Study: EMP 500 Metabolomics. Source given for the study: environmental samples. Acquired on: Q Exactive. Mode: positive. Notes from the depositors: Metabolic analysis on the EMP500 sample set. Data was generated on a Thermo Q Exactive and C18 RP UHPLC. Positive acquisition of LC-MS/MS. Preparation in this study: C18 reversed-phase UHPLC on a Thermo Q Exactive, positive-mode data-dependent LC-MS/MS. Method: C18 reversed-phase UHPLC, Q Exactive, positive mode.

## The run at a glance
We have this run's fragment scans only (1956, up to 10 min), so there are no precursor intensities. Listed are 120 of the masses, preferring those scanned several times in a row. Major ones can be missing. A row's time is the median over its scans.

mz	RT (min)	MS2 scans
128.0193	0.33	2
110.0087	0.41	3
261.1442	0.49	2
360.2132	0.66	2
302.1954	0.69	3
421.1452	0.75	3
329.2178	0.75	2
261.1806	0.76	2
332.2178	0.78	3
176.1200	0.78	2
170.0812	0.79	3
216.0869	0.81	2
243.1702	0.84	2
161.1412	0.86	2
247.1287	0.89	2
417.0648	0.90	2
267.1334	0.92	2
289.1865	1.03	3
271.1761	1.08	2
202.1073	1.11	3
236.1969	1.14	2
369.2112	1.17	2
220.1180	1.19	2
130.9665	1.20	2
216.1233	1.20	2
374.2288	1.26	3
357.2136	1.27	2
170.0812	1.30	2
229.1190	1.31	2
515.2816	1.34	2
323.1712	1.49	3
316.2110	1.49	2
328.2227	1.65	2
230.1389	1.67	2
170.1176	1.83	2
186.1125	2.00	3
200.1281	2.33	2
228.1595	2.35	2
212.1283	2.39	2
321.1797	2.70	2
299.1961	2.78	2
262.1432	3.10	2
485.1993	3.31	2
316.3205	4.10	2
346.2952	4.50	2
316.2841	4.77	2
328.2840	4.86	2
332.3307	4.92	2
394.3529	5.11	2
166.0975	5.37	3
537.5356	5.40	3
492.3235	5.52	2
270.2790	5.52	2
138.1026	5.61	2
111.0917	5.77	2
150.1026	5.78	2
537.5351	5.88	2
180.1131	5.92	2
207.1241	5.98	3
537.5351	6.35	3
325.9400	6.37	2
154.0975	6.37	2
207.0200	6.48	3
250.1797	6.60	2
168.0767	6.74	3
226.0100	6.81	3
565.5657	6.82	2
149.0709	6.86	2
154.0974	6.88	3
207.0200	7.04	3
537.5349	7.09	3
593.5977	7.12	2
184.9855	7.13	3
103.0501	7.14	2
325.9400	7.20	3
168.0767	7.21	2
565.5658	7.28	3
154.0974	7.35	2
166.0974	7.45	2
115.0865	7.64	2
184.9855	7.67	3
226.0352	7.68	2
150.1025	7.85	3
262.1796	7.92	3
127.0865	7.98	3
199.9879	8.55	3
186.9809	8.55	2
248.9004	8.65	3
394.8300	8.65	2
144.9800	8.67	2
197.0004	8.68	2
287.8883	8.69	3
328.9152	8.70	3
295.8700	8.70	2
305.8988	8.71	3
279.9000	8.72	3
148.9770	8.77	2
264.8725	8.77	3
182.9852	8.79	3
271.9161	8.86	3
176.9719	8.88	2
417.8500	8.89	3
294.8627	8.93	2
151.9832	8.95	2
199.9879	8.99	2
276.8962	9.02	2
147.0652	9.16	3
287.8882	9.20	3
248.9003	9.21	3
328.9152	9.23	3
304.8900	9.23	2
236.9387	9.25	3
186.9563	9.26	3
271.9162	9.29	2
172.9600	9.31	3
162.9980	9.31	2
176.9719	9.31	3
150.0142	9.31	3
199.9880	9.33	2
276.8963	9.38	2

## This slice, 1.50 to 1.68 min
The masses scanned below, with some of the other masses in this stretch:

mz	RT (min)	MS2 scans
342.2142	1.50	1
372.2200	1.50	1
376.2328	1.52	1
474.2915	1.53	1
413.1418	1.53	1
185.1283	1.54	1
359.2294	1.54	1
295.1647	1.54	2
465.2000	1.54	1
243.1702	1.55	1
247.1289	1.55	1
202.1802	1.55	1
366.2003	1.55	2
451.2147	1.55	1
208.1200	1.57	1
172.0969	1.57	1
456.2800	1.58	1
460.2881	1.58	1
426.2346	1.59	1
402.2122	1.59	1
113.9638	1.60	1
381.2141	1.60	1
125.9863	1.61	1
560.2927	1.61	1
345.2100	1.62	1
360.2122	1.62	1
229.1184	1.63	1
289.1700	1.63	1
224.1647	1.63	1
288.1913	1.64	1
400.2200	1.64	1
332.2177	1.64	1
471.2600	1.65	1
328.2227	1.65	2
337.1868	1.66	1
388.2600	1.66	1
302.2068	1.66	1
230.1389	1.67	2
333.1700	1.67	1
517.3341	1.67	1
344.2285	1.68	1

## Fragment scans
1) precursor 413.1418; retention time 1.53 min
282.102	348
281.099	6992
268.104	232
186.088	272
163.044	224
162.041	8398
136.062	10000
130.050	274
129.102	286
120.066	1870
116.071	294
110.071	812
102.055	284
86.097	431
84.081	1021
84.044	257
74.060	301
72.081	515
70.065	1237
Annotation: Formula C15H20N6O8, ion [M+H]+. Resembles N6-Threonylcarbamoyladenosine (CC(O)C(NC(=O)Nc1ncnc2c1ncn2C1OC(CO)C(O)C1O)C(=O)O) but not peak for peak; possibly an isomer.
Peaks:
- 74.060 C3H8NO+
- 102.055 C4H8NO2+
- 120.066 C4H10NO3+
- 136.062 C5H6N5+
- 162.041 C6H4N5O+
- 281.099 C10H13N6O4+ loss of C5H8O4

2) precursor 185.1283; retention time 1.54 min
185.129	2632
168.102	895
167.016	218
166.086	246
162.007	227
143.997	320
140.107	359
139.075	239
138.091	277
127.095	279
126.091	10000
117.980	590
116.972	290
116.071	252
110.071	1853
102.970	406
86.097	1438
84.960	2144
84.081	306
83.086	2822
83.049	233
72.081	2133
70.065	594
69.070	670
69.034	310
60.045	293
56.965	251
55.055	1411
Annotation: Ion C9H17N2O2+, likely [M+H]+ of C9H16N2O2; structure open. A better scan would help confirm this.
Peaks:
- 55.055 C4H7+ loss of C5H10N2O2
- 69.070 C5H9+ loss of C4H8N2O2
- 70.065 C4H8N+ loss of C5H9NO2
- 72.081 C4H10N+ loss of C5H7NO2
- 83.086 C6H11+ loss of C3H6N2O2
- 86.097 C5H12N+ loss of C4H5NO2
- 126.091 C7H12NO+ loss of C2H5NO
- 168.102 C9H14NO2+ loss of NH3
- 185.129 C9H17N2O2+ precursor

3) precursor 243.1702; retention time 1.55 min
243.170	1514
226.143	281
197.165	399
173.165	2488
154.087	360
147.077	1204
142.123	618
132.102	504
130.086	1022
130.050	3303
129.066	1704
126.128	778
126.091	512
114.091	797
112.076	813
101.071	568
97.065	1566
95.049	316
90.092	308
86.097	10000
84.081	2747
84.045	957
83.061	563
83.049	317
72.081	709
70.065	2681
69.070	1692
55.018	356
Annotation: Ion C12H23N2O3+, likely [M+H]+ of C12H22N2O3; structure open.
Peaks:
- 69.070 C5H9+ loss of C7H14N2O3
- 70.065 C4H8N+ loss of C8H15NO3
- 72.081 C4H10N+ loss of C8H13NO3
- 83.061 C4H7N2+ loss of C8H16O3
- 84.045 C4H6NO+ loss of C8H17NO2
- 84.081 C5H10N+ loss of C7H13NO3
- 86.097 C5H12N+ loss of C7H11NO3
- 97.065 C6H9O+ loss of C6H14N2O2
- 101.071 C4H9N2O+ loss of C8H14O2
- 112.076 C6H10NO+ loss of C6H13NO2
- 114.091 C6H12NO+ loss of C6H11NO2
- 126.091 C7H12NO+ loss of C5H11NO2
- 126.128 C8H16N+ loss of C4H7NO3
- 129.066 C5H9N2O2+ loss of C7H14O
- 130.050 C5H8NO3+ loss of C7H15N
- 130.086 C6H12NO2+ loss of C6H11NO
- 132.102 C6H14NO2+ loss of C6H9NO
- 142.123 C8H16NO+ loss of C4H7NO2
- 147.077 C5H11N2O3+ loss of C7H12
- 173.165 C9H21N2O+ loss of C3H2O2
- 243.170 C12H23N2O3+ precursor
Possible structures for C12H22N2O3 [M+H]+ (probability):
- 6-amino-2-(hex-2-enoylamino)hexanoic acid, CCCC=CC(=O)NC(CCCCN)C(=O)O (in silico): 11%
- something else: 89%

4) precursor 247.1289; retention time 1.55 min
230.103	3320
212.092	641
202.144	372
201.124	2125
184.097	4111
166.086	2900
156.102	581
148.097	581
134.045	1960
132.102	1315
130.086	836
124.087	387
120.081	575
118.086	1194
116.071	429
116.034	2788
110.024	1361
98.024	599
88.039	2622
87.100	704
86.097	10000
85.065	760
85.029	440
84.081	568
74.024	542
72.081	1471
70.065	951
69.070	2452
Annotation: Composition C10H19N2O5+; not identified further.
Peaks:
- 69.070 C5H9+ loss of C5H10N2O5
- 70.065 C4H8N+ loss of C6H11NO5
- 72.081 C4H10N+ loss of C6H9NO5
- 74.024 C2H4NO2+ loss of C8H15NO3
- 84.081 C5H10N+ loss of C5H9NO5
- 85.029 C4H5O2+ loss of C6H14N2O3
- 85.065 C5H9O+ loss of C5H10N2O4
- 86.097 C5H12N+ loss of C5H7NO5
- 88.039 C3H6NO2+ loss of C7H13NO3
- 98.024 C4H4NO2+ loss of C6H15NO3
- 110.024 C5H4NO2+
- 116.034 C4H6NO3+ loss of C6H13NO2
- 116.071 C5H10NO2+ loss of C5H9NO3
- 118.086 C5H12NO2+ loss of C5H7NO3
- 120.081 C8H10N+
- 130.086 C6H12NO2+ loss of C4H7NO3
- 132.102 C6H14NO2+ loss of C4H5NO3
- 134.045 C4H8NO4+ loss of C6H11NO
- 148.097 C6H14NO3+ loss of C4H5NO2
- 156.102 C8H14NO2+ loss of C2H5NO3
- 166.086 C9H12NO2+
- 184.097 C9H14NO3+ loss of CH5NO2
- 201.124 C9H17N2O3+ loss of CH2O2
- 212.092 C10H14NO4+ loss of H2O + NH3
- 230.103 C10H16NO5+ loss of NH3

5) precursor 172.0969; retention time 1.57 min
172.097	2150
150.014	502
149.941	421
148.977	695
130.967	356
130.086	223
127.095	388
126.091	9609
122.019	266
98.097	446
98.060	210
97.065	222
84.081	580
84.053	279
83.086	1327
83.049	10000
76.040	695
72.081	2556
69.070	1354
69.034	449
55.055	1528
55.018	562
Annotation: Ion C8H14NO3+, likely [M+H]+ of C8H13NO3; structure open.
Peaks:
- 55.018 C3H3O+ loss of C5H11NO2
- 55.055 C4H7+ loss of C4H7NO3
- 69.034 C4H5O+ loss of C4H9NO2
- 69.070 C5H9+ loss of C3H5NO3
- 72.081 C4H10N+ loss of C4H4O3
- 76.040 C2H6NO2+ loss of C6H8O
- 83.049 C5H7O+ loss of C3H7NO2
- 83.086 C6H11+ loss of C2H3NO3
- 84.081 C5H10N+ loss of C3H4O3
- 98.097 C6H12N+ loss of C2H2O3
- 126.091 C7H12NO+ loss of CH2O2
- 172.097 C8H14NO3+ precursor

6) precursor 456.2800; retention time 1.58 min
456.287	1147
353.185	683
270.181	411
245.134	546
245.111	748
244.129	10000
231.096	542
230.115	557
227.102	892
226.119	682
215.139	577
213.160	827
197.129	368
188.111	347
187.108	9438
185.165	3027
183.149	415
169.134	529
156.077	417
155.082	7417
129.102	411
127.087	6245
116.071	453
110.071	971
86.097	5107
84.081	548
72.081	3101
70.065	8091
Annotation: Ion C21H38N5O6+, likely [M+H]+ of C21H37N5O6; structure open.
Peaks:
- 70.065 C4H8N+
- 72.081 C4H10N+
- 84.081 C5H10N+
- 86.097 C5H12N+
- 110.071 C5H8N3+
- 116.071 C5H10NO2+
- 127.087 C6H11N2O+
- 129.102 C6H13N2O+
- 155.082 C7H11N2O2+
- 156.077 C6H10N3O2+
- 169.134 C9H17N2O+
- 183.149 C10H19N2O+
- 185.165 C10H21N2O+
- 187.108 C8H15N2O3+
- 213.160 C11H21N2O2+
- 215.139 C10H19N2O3+
- 226.119 C10H16N3O3+
- 227.102 C10H15N2O4+
- 244.129 C10H18N3O4+
- 270.181 C13H24N3O3+ loss of C8H14N2O3
- 456.287 C21H38N5O6+ precursor

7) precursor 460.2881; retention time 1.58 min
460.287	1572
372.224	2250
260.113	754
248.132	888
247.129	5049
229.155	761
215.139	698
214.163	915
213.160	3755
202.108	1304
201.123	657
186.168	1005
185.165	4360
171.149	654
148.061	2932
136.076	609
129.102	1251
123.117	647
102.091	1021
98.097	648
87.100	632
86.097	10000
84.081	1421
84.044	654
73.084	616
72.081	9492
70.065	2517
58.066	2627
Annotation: Fragments with one fitting formula: 136.076 C8H10NO+, 129.102 C6H13N2O+, 123.117 C9H15+, 102.091 C5H12NO+, 98.097 C6H12N+, 86.097 C5H12N+, 84.081 C5H10N+, 84.044 C4H6NO+, 72.081 C4H10N+, 70.065 C4H8N+, 58.066 C3H8N+. Possible markers: 86.097 (leucine or isoleucine immonium), 70.065 (proline immonium).

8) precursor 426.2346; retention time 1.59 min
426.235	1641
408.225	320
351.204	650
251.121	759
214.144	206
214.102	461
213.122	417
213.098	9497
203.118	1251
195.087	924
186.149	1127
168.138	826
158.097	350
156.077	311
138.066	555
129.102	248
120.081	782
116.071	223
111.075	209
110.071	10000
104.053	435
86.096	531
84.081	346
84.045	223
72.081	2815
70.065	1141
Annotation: Ion C19H32N5O6+, likely [M+H]+ of C19H31N5O6; structure open.
Peaks:
- 70.065 C4H8N+
- 72.081 C4H10N+
- 86.096 C5H12N+
- 110.071 C5H8N3+
- 120.081 C8H10N+
- 138.066 C6H8N3O+
- 168.138 C10H18NO+
- 186.149 C10H20NO2+
- 203.118 C12H15N2O+
- 213.098 C8H13N4O3+
- 351.204 C17H27N4O4+ loss of C2H5NO2
- 426.235 C19H32N5O6+ precursor
Possible structures for C19H31N5O6 [M+H]+ (probability):
- CCCC(O)CC(=O)NC(C(=O)NC(Cc1cnc[nH]1)C(=O)NCC(=O)O)C(C)C (in silico): 18%
- something else: 82%

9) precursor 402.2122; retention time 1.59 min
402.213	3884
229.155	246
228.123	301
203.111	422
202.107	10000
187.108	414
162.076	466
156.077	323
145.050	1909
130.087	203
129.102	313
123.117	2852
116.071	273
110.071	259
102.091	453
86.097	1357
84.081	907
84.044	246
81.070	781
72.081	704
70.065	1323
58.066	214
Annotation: Ion C19H32NO8+, likely [M+H]+ of C19H31NO8; structure open.
Peaks:
- 70.065 C4H8N+
- 72.081 C4H10N+
- 81.070 C6H9+
- 84.081 C5H10N+
- 86.097 C5H12N+
- 102.091 C5H12NO+
- 123.117 C9H15+
- 145.050 C6H9O4+
- 162.076 C6H12NO4+
- 202.107 C9H16NO4+
- 402.213 C19H32NO8+ precursor
Possible structures for C19H31NO8 [M+H]+ (probability):
- CC1(C)CC(OC(=O)CCC(=O)O)CC(C)(C)N1CCOC(=O)CCC(=O)O (in silico): 22%
- something else: 78%

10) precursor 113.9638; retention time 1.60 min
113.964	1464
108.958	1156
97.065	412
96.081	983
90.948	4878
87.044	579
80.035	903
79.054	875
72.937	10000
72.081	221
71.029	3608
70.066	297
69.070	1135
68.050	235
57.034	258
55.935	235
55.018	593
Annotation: Reads as iron adduct ion (FeC2H4NO+).

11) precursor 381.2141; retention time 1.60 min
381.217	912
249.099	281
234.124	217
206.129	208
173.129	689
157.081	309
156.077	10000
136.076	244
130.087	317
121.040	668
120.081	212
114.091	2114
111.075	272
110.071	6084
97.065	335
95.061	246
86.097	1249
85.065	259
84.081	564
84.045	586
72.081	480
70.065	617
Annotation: Tentative composition C18H29N4O5+.
Peaks:
- 70.065 C4H8N+
- 72.081 C4H10N+
- 84.045 C4H6NO+
- 84.081 C5H10N+
- 86.097 C5H12N+
- 110.071 C5H8N3+
- 114.091 C6H12NO+
- 121.040 C6H5N2O+
- 156.077 C6H10N3O2+
- 173.129 C8H17N2O2+
- 381.217 C18H29N4O5+ precursor

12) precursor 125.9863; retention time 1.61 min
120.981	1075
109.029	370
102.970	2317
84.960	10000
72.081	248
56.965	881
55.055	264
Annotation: Reads as calcium adduct ion (CaC3H4NO2+).

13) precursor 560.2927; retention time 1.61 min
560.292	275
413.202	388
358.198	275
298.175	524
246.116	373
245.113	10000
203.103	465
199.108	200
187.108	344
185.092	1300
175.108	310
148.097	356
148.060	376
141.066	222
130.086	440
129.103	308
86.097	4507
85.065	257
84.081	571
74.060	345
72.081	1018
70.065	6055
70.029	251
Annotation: Ion C24H42N5O10+, likely [M+H]+ of C24H41N5O10; structure open.
Peaks:
- 70.065 C4H8N+
- 72.081 C4H10N+
- 84.081 C5H10N+
- 86.097 C5H12N+
- 130.086 C6H12NO2+
- 185.092 C8H13N2O3+
- 203.103 C8H15N2O4+
- 245.113 C10H17N2O5+
- 298.175 C14H24N3O4+
- 560.292 C24H42N5O10+ precursor

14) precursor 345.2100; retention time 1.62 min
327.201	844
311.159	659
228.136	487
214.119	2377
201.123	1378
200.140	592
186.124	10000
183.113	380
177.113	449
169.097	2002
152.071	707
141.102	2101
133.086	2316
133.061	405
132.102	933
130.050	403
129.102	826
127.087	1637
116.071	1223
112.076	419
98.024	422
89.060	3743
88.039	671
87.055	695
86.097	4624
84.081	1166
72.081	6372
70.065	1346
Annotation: Fragments with one fitting formula: 133.086 C6H13O3+, 132.102 C6H14NO2+, 127.087 C6H11N2O+, 116.071 C5H10NO2+, 89.060 C4H9O2+, 88.039 C3H6NO2+, 87.055 C3H7N2O+, 86.097 C5H12N+, 84.081 C5H10N+, 72.081 C4H10N+, 70.065 C4H8N+. Possible markers: 133.086 (polyethylene glycol unit), 89.060 (polyethylene glycol unit), 86.097 (leucine or isoleucine immonium).

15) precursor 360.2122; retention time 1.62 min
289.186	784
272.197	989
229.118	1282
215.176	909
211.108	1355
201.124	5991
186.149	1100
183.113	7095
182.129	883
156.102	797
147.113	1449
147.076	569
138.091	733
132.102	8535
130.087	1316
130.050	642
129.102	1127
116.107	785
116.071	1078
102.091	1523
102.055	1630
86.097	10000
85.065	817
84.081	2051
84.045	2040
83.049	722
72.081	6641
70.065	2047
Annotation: Tentatively Glu-Val-Leu, CC(C)CC(NC(=O)C(NC(=O)C(N)CCC(=O)O)C(C)C)C(=O)O or a related isomer (C16H29N3O6, [M+H]+).
Peaks:
- 70.065 C4H8N+
- 72.081 C4H10N+
- 83.049 C5H7O+
- 84.045 C4H6NO+
- 84.081 C5H10N+
- 85.065 C5H9O+
- 86.097 C5H12N+
- 102.055 C4H8NO2+
- 102.091 C5H12NO+
- 116.071 C5H10NO2+
- 116.107 C6H14NO+
- 129.102 C6H13N2O+
- 130.050 C5H8NO3+
- 130.087 C6H12NO2+
- 132.102 C6H14NO2+
- 138.091 C8H12NO+
- 147.076 C5H11N2O3+
- 147.113 C6H15N2O2+
- 156.102 C8H14NO2+
- 182.129 C9H16N3O+ loss of C7H14O5
- 183.113 C9H15N2O2+ loss of C7H15NO4
- 186.149 C10H20NO2+ loss of C6H10N2O4
- 201.124 C9H17N2O3+ loss of C7H13NO3
- 211.108 C10H15N2O3+ loss of C6H15NO3
- 215.176 C11H23N2O2+ loss of C5H7NO4
- 229.118 C10H17N2O4+ loss of C6H13NO2
- 272.197 C13H26N3O3+ loss of C3H4O3
Possible structures for C16H29N3O6 [M+H]+ (probability):
- Glu-Val-Leu, CC(C)CC(NC(=O)C(NC(=O)C(N)CCC(=O)O)C(C)C)C(=O)O: 36%
- Glu-Val-Ile, CCC(C)C(NC(=O)C(NC(=O)C(N)CCC(=O)O)C(C)C)C(=O)O: 5%
- something else: 59%

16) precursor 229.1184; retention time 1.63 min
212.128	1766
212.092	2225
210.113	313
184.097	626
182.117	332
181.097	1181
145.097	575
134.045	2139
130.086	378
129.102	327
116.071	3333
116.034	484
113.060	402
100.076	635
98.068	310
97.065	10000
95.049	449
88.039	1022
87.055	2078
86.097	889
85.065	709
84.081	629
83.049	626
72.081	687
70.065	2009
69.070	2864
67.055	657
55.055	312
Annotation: Ion C10H17N2O4+, likely [M+H]+ of C10H16N2O4; structure open. Class: Carboxylic acids and derivatives.
Peaks:
- 67.055 C5H7+ loss of C5H10N2O4
- 69.070 C5H9+ loss of C5H8N2O4
- 70.065 C4H8N+ loss of C6H9NO4
- 72.081 C4H10N+ loss of C6H7NO4
- 83.049 C5H7O+ loss of C5H10N2O3
- 84.081 C5H10N+ loss of C5H7NO4
- 85.065 C5H9O+ loss of C5H8N2O3
- 86.097 C5H12N+ loss of C5H5NO4
- 87.055 C3H7N2O+ loss of C7H10O3
- 88.039 C3H6NO2+ loss of C7H11NO2
- 95.049 C6H7O+ loss of C4H10N2O3
- 97.065 C6H9O+ loss of C4H8N2O3
- 100.076 C5H10NO+ loss of C5H7NO3
- 113.060 C6H9O2+ loss of C4H8N2O2
- 116.034 C4H6NO3+ loss of C6H11NO
- 116.071 C5H10NO2+ loss of C5H7NO2
- 134.045 C4H8NO4+ loss of C6H9N
- 145.097 C6H13N2O2+ loss of C4H4O2
- 181.097 C9H13N2O2+ loss of CH4O2
- 184.097 C9H14NO3+ loss of CH3NO
- 212.092 C10H14NO4+ loss of NH3
Possible structures for C10H16N2O4 [M+H]+ (probability):
- CCCC=CC(=O)NC(CC(N)=O)C(=O)O (in silico): 23%
- something else: 77%

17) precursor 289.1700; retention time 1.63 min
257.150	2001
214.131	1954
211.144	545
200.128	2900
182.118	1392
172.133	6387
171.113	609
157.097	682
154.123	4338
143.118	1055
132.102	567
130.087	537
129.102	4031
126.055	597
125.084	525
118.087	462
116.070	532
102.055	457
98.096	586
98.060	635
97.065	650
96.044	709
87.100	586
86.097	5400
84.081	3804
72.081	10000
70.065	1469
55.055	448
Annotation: Fragments with one fitting formula: 154.123 C9H16NO+, 143.118 C7H15N2O+, 130.087 C6H12NO2+, 116.070 C5H10NO2+, 98.096 C6H12N+, 98.060 C5H8NO+, 96.044 C5H6NO+, 86.097 C5H12N+, 84.081 C5H10N+, 72.081 C4H10N+, 70.065 C4H8N+. Possible markers: 86.097 (leucine or isoleucine immonium), 84.081 (lysine or pipecolate immonium).

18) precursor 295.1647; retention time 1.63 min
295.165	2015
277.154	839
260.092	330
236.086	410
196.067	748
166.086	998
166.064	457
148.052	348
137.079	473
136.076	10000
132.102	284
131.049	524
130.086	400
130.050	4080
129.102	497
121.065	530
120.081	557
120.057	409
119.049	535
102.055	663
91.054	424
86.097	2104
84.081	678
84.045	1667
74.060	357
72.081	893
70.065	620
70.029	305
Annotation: Likely H-Tyr-Ile-OH, CCC(C)C(NC(=O)C(N)Cc1ccc(O)cc1)C(=O)O or a close isomer (C15H22N2O4, [M+H]+).
Peaks:
- 70.065 C4H8N+
- 72.081 C4H10N+
- 84.045 C4H6NO+
- 84.081 C5H10N+
- 86.097 C5H12N+
- 91.054 C7H7+
- 102.055 C4H8NO2+ loss of C11H15NO2
- 119.049 C8H7O+ loss of C7H16N2O3
- 120.081 C8H10N+ loss of C7H13NO4
- 121.065 C8H9O+ loss of C7H14N2O3
- 129.102 C6H13N2O+ loss of C9H10O3
- 130.050 C5H8NO3+ loss of C10H15NO
- 130.086 C6H12NO2+ loss of C9H11NO2
- 131.049 C9H7O+ loss of C6H16N2O3
- 136.076 C8H10NO+ loss of C7H13NO3
- 166.086 C9H12NO2+ loss of C6H11NO2
- 277.154 C15H21N2O3+ loss of H2O
- 295.165 C15H23N2O4+ precursor
Possible structures for C15H22N2O4 [M+H]+ (probability):
- H-Tyr-Ile-OH, CCC(C)C(NC(=O)C(N)Cc1ccc(O)cc1)C(=O)O: 8%
- H-Tyr-Leu-OH, CC(C)CC(NC(=O)C(N)Cc1ccc(O)cc1)C(=O)O: 5%
- something else: 87%

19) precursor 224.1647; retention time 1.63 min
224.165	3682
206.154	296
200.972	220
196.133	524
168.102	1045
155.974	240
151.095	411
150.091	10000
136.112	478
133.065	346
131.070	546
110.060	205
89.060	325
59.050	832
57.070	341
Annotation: Composition C13H22NO2+; not identified further.
Peaks:
- 59.050 C3H7O+ loss of C10H15NO
- 136.112 C9H14N+ loss of C4H8O2
- 150.091 C9H12NO+ loss of C4H10O
- 168.102 C9H14NO2+ loss of C4H8
- 196.133 C11H18NO2+ loss of C2H4
- 224.165 C13H22NO2+ precursor

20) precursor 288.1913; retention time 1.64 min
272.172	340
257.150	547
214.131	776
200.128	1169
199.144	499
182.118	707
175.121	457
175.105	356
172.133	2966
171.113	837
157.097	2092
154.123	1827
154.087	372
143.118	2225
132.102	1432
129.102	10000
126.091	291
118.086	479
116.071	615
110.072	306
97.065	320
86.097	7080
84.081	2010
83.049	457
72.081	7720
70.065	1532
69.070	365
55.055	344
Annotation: Ion C13H26N3O4+, likely [M+H]+ of C13H25N3O4; structure open.
Peaks:
- 70.065 C4H8N+
- 72.081 C4H10N+
- 83.049 C5H7O+
- 84.081 C5H10N+
- 86.097 C5H12N+
- 116.071 C5H10NO2+ loss of C8H16N2O2
- 118.086 C5H12NO2+ loss of C8H14N2O2
- 129.102 C6H13N2O+ loss of C7H13NO3
- 132.102 C6H14NO2+ loss of C7H12N2O2
- 143.118 C7H15N2O+ loss of C6H11NO3
- 154.123 C9H16NO+ loss of C4H10N2O3
- 157.097 C7H13N2O2+ loss of C6H13NO2
- 171.113 C8H15N2O2+ loss of C5H11NO2
- 172.133 C9H18NO2+ loss of C4H8N2O2
- 182.118 C10H16NO2+ loss of C3H10N2O2
- 199.144 C10H19N2O2+ loss of C3H7NO2
- 200.128 C10H18NO3+ loss of C3H8N2O
- 257.150 C12H21N2O4+ loss of CH5N
Possible structures for C13H25N3O4 [M+H]+ (probability):
- Gly-Ile-Val, CCC(C)C(NC(=O)CN)C(=O)NC(C(=O)O)C(C)C: 7%
- Gly-Val-Ile, CCC(C)C(NC(=O)C(NC(=O)CN)C(C)C)C(=O)O: 6%
- something else: 87%

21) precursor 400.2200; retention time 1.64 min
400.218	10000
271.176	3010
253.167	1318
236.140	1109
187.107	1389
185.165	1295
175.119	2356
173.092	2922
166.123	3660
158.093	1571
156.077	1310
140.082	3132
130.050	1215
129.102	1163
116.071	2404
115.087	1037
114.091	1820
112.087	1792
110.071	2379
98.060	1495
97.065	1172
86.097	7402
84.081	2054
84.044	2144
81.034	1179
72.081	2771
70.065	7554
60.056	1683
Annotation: Ion C17H30N5O6+, likely [M+H]+ of C17H29N5O6; structure open. Class: Carboxylic acids and derivatives.
Peaks:
- 70.065 C4H8N+
- 72.081 C4H10N+
- 81.034 C5H5O+
- 84.044 C4H6NO+
- 84.081 C5H10N+
- 86.097 C5H12N+
- 97.065 C6H9O+
- 98.060 C5H8NO+
- 110.071 C5H8N3+
- 112.087 C5H10N3+
- 114.091 C6H12NO+
- 115.087 C5H11N2O+
- 116.071 C5H10NO2+
- 129.102 C6H13N2O+
- 130.050 C5H8NO3+
- 140.082 C6H10N3O+
- 156.077 C6H10N3O2+
- 158.093 C6H12N3O2+
- 166.123 C10H16NO+
- 173.092 C7H13N2O3+
- 175.119 C6H15N4O2+
- 185.165 C10H21N2O+
- 187.107 C8H15N2O3+
- 236.140 C12H18N3O2+ loss of C5H12N2O4
- 253.167 C12H21N4O2+ loss of C5H9NO4
- 271.176 C12H23N4O3+ loss of C5H7NO3
- 400.218 C17H30N5O6+ precursor
Possible structures for C17H29N5O6 [M+H]+ (probability):
- CCCC=CC(=O)NC(CCCNC(=N)N)C(=O)NC(CCC(=O)O)C(=O)O (in silico): 19%
- something else: 81%

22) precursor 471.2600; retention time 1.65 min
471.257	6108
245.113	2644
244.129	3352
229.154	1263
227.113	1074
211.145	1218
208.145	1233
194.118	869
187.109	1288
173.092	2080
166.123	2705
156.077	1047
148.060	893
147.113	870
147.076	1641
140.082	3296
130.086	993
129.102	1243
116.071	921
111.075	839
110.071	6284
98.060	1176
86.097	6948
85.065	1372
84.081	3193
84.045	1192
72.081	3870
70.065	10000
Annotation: Fragments with one fitting formula: 173.092 C7H13N2O3+, 166.123 C10H16NO+, 147.113 C6H15N2O2+, 147.076 C5H11N2O3+, 129.102 C6H13N2O+, 116.071 C5H10NO2+, 110.071 C5H8N3+, 98.060 C5H8NO+, 86.097 C5H12N+, 85.065 C5H9O+, 84.081 C5H10N+, 84.045 C4H6NO+, 72.081 C4H10N+, 70.065 C4H8N+. Possible markers: 110.071 (histidine immonium), 86.097 (leucine or isoleucine immonium), 84.081 (lysine or pipecolate immonium). Formula candidates: C25H35N4O5+, score 0.15.

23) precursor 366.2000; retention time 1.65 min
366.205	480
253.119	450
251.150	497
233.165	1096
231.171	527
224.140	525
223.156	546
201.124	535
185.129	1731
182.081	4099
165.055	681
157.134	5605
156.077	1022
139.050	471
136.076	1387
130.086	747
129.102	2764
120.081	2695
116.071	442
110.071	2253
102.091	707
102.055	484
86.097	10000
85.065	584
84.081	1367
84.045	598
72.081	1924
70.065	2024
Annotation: Ion C18H28N3O5+, likely [M+H]+ of C18H27N3O5; structure open.
Peaks:
- 70.065 C4H8N+
- 72.081 C4H10N+
- 84.045 C4H6NO+
- 84.081 C5H10N+
- 85.065 C5H9O+
- 86.097 C5H12N+
- 102.055 C4H8NO2+
- 102.091 C5H12NO+
- 110.071 C5H8N3+
- 116.071 C5H10NO2+
- 120.081 C8H10N+
- 129.102 C6H13N2O+
- 130.086 C6H12NO2+
- 136.076 C8H10NO+
- 139.050 C6H7N2O2+
- 156.077 C6H10N3O2+
- 157.134 C8H17N2O+
- 165.055 C9H9O3+
- 182.081 C9H12NO3+ loss of C9H16N2O2
- 185.129 C9H17N2O2+ loss of C9H11NO3
- 201.124 C9H17N2O3+ loss of C9H11NO2
- 224.140 C11H18N3O2+ loss of C7H10O3
- 231.171 C11H23N2O3+ loss of C7H5NO2
- 233.165 C14H21N2O+ loss of C4H7NO4
- 253.119 C12H17N2O4+ loss of C6H11NO
- 366.205 C18H28N3O5+ precursor
Possible structures for C18H27N3O5 [M+H]+ (probability):
- Ile-Ala-Tyr, CCC(C)C(N)C(=O)NC(C)C(=O)NC(Cc1ccc(O)cc1)C(=O)O: 17%
- Ala-Ile-Tyr, CCC(C)C(NC(=O)C(C)N)C(=O)NC(Cc1ccc(O)cc1)C(=O)O: 10%
- Leu-Ala-Tyr, CC(C)CC(N)C(=O)NC(C)C(=O)NC(Cc1ccc(O)cc1)C(=O)O: 6%
- something else: 67%

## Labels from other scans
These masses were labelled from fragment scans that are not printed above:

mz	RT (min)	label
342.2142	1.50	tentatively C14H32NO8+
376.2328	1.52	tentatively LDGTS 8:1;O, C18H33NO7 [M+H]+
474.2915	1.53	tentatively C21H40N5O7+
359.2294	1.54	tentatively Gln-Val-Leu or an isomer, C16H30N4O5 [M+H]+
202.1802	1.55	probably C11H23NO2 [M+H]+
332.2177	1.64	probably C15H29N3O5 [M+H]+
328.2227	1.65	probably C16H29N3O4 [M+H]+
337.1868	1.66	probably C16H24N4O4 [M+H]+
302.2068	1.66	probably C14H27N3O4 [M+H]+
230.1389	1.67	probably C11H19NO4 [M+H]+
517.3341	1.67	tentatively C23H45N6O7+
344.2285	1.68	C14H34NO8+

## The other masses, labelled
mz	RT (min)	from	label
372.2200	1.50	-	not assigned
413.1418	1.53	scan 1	tentatively N6-Threonylcarbamoyladenosine or an isomer, C15H20N6O8 [M+H]+
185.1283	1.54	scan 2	probably C9H16N2O2 [M+H]+
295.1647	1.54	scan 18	likely H-Tyr-Ile-OH or an isomer, C15H22N2O4 [M+H]+
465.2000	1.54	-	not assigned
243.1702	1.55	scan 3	probably C12H22N2O3 [M+H]+
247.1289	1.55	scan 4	C10H19N2O5+
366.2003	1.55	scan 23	probably C18H27N3O5 [M+H]+
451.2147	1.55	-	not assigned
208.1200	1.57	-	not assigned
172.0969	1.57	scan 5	probably C8H13NO3 [M+H]+
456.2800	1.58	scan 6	probably C21H37N5O6 [M+H]+
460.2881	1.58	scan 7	not assigned
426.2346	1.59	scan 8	probably C19H31N5O6 [M+H]+
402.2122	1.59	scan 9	probably C19H31NO8 [M+H]+
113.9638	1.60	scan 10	probably an iron adduct ion
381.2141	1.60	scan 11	tentatively C18H29N4O5+
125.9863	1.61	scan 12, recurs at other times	probably a calcium adduct ion (perhaps background, or a peak's tail)
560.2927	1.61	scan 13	probably C24H41N5O10 [M+H]+
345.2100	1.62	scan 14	not assigned
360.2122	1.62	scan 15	tentatively Glu-Val-Leu or an isomer, C16H29N3O6 [M+H]+
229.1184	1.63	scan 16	probably C10H16N2O4 [M+H]+
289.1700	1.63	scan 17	not assigned
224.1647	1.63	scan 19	C13H22NO2+
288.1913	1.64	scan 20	probably C13H25N3O4 [M+H]+
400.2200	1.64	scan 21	probably C17H29N5O6 [M+H]+
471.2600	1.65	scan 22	not assigned
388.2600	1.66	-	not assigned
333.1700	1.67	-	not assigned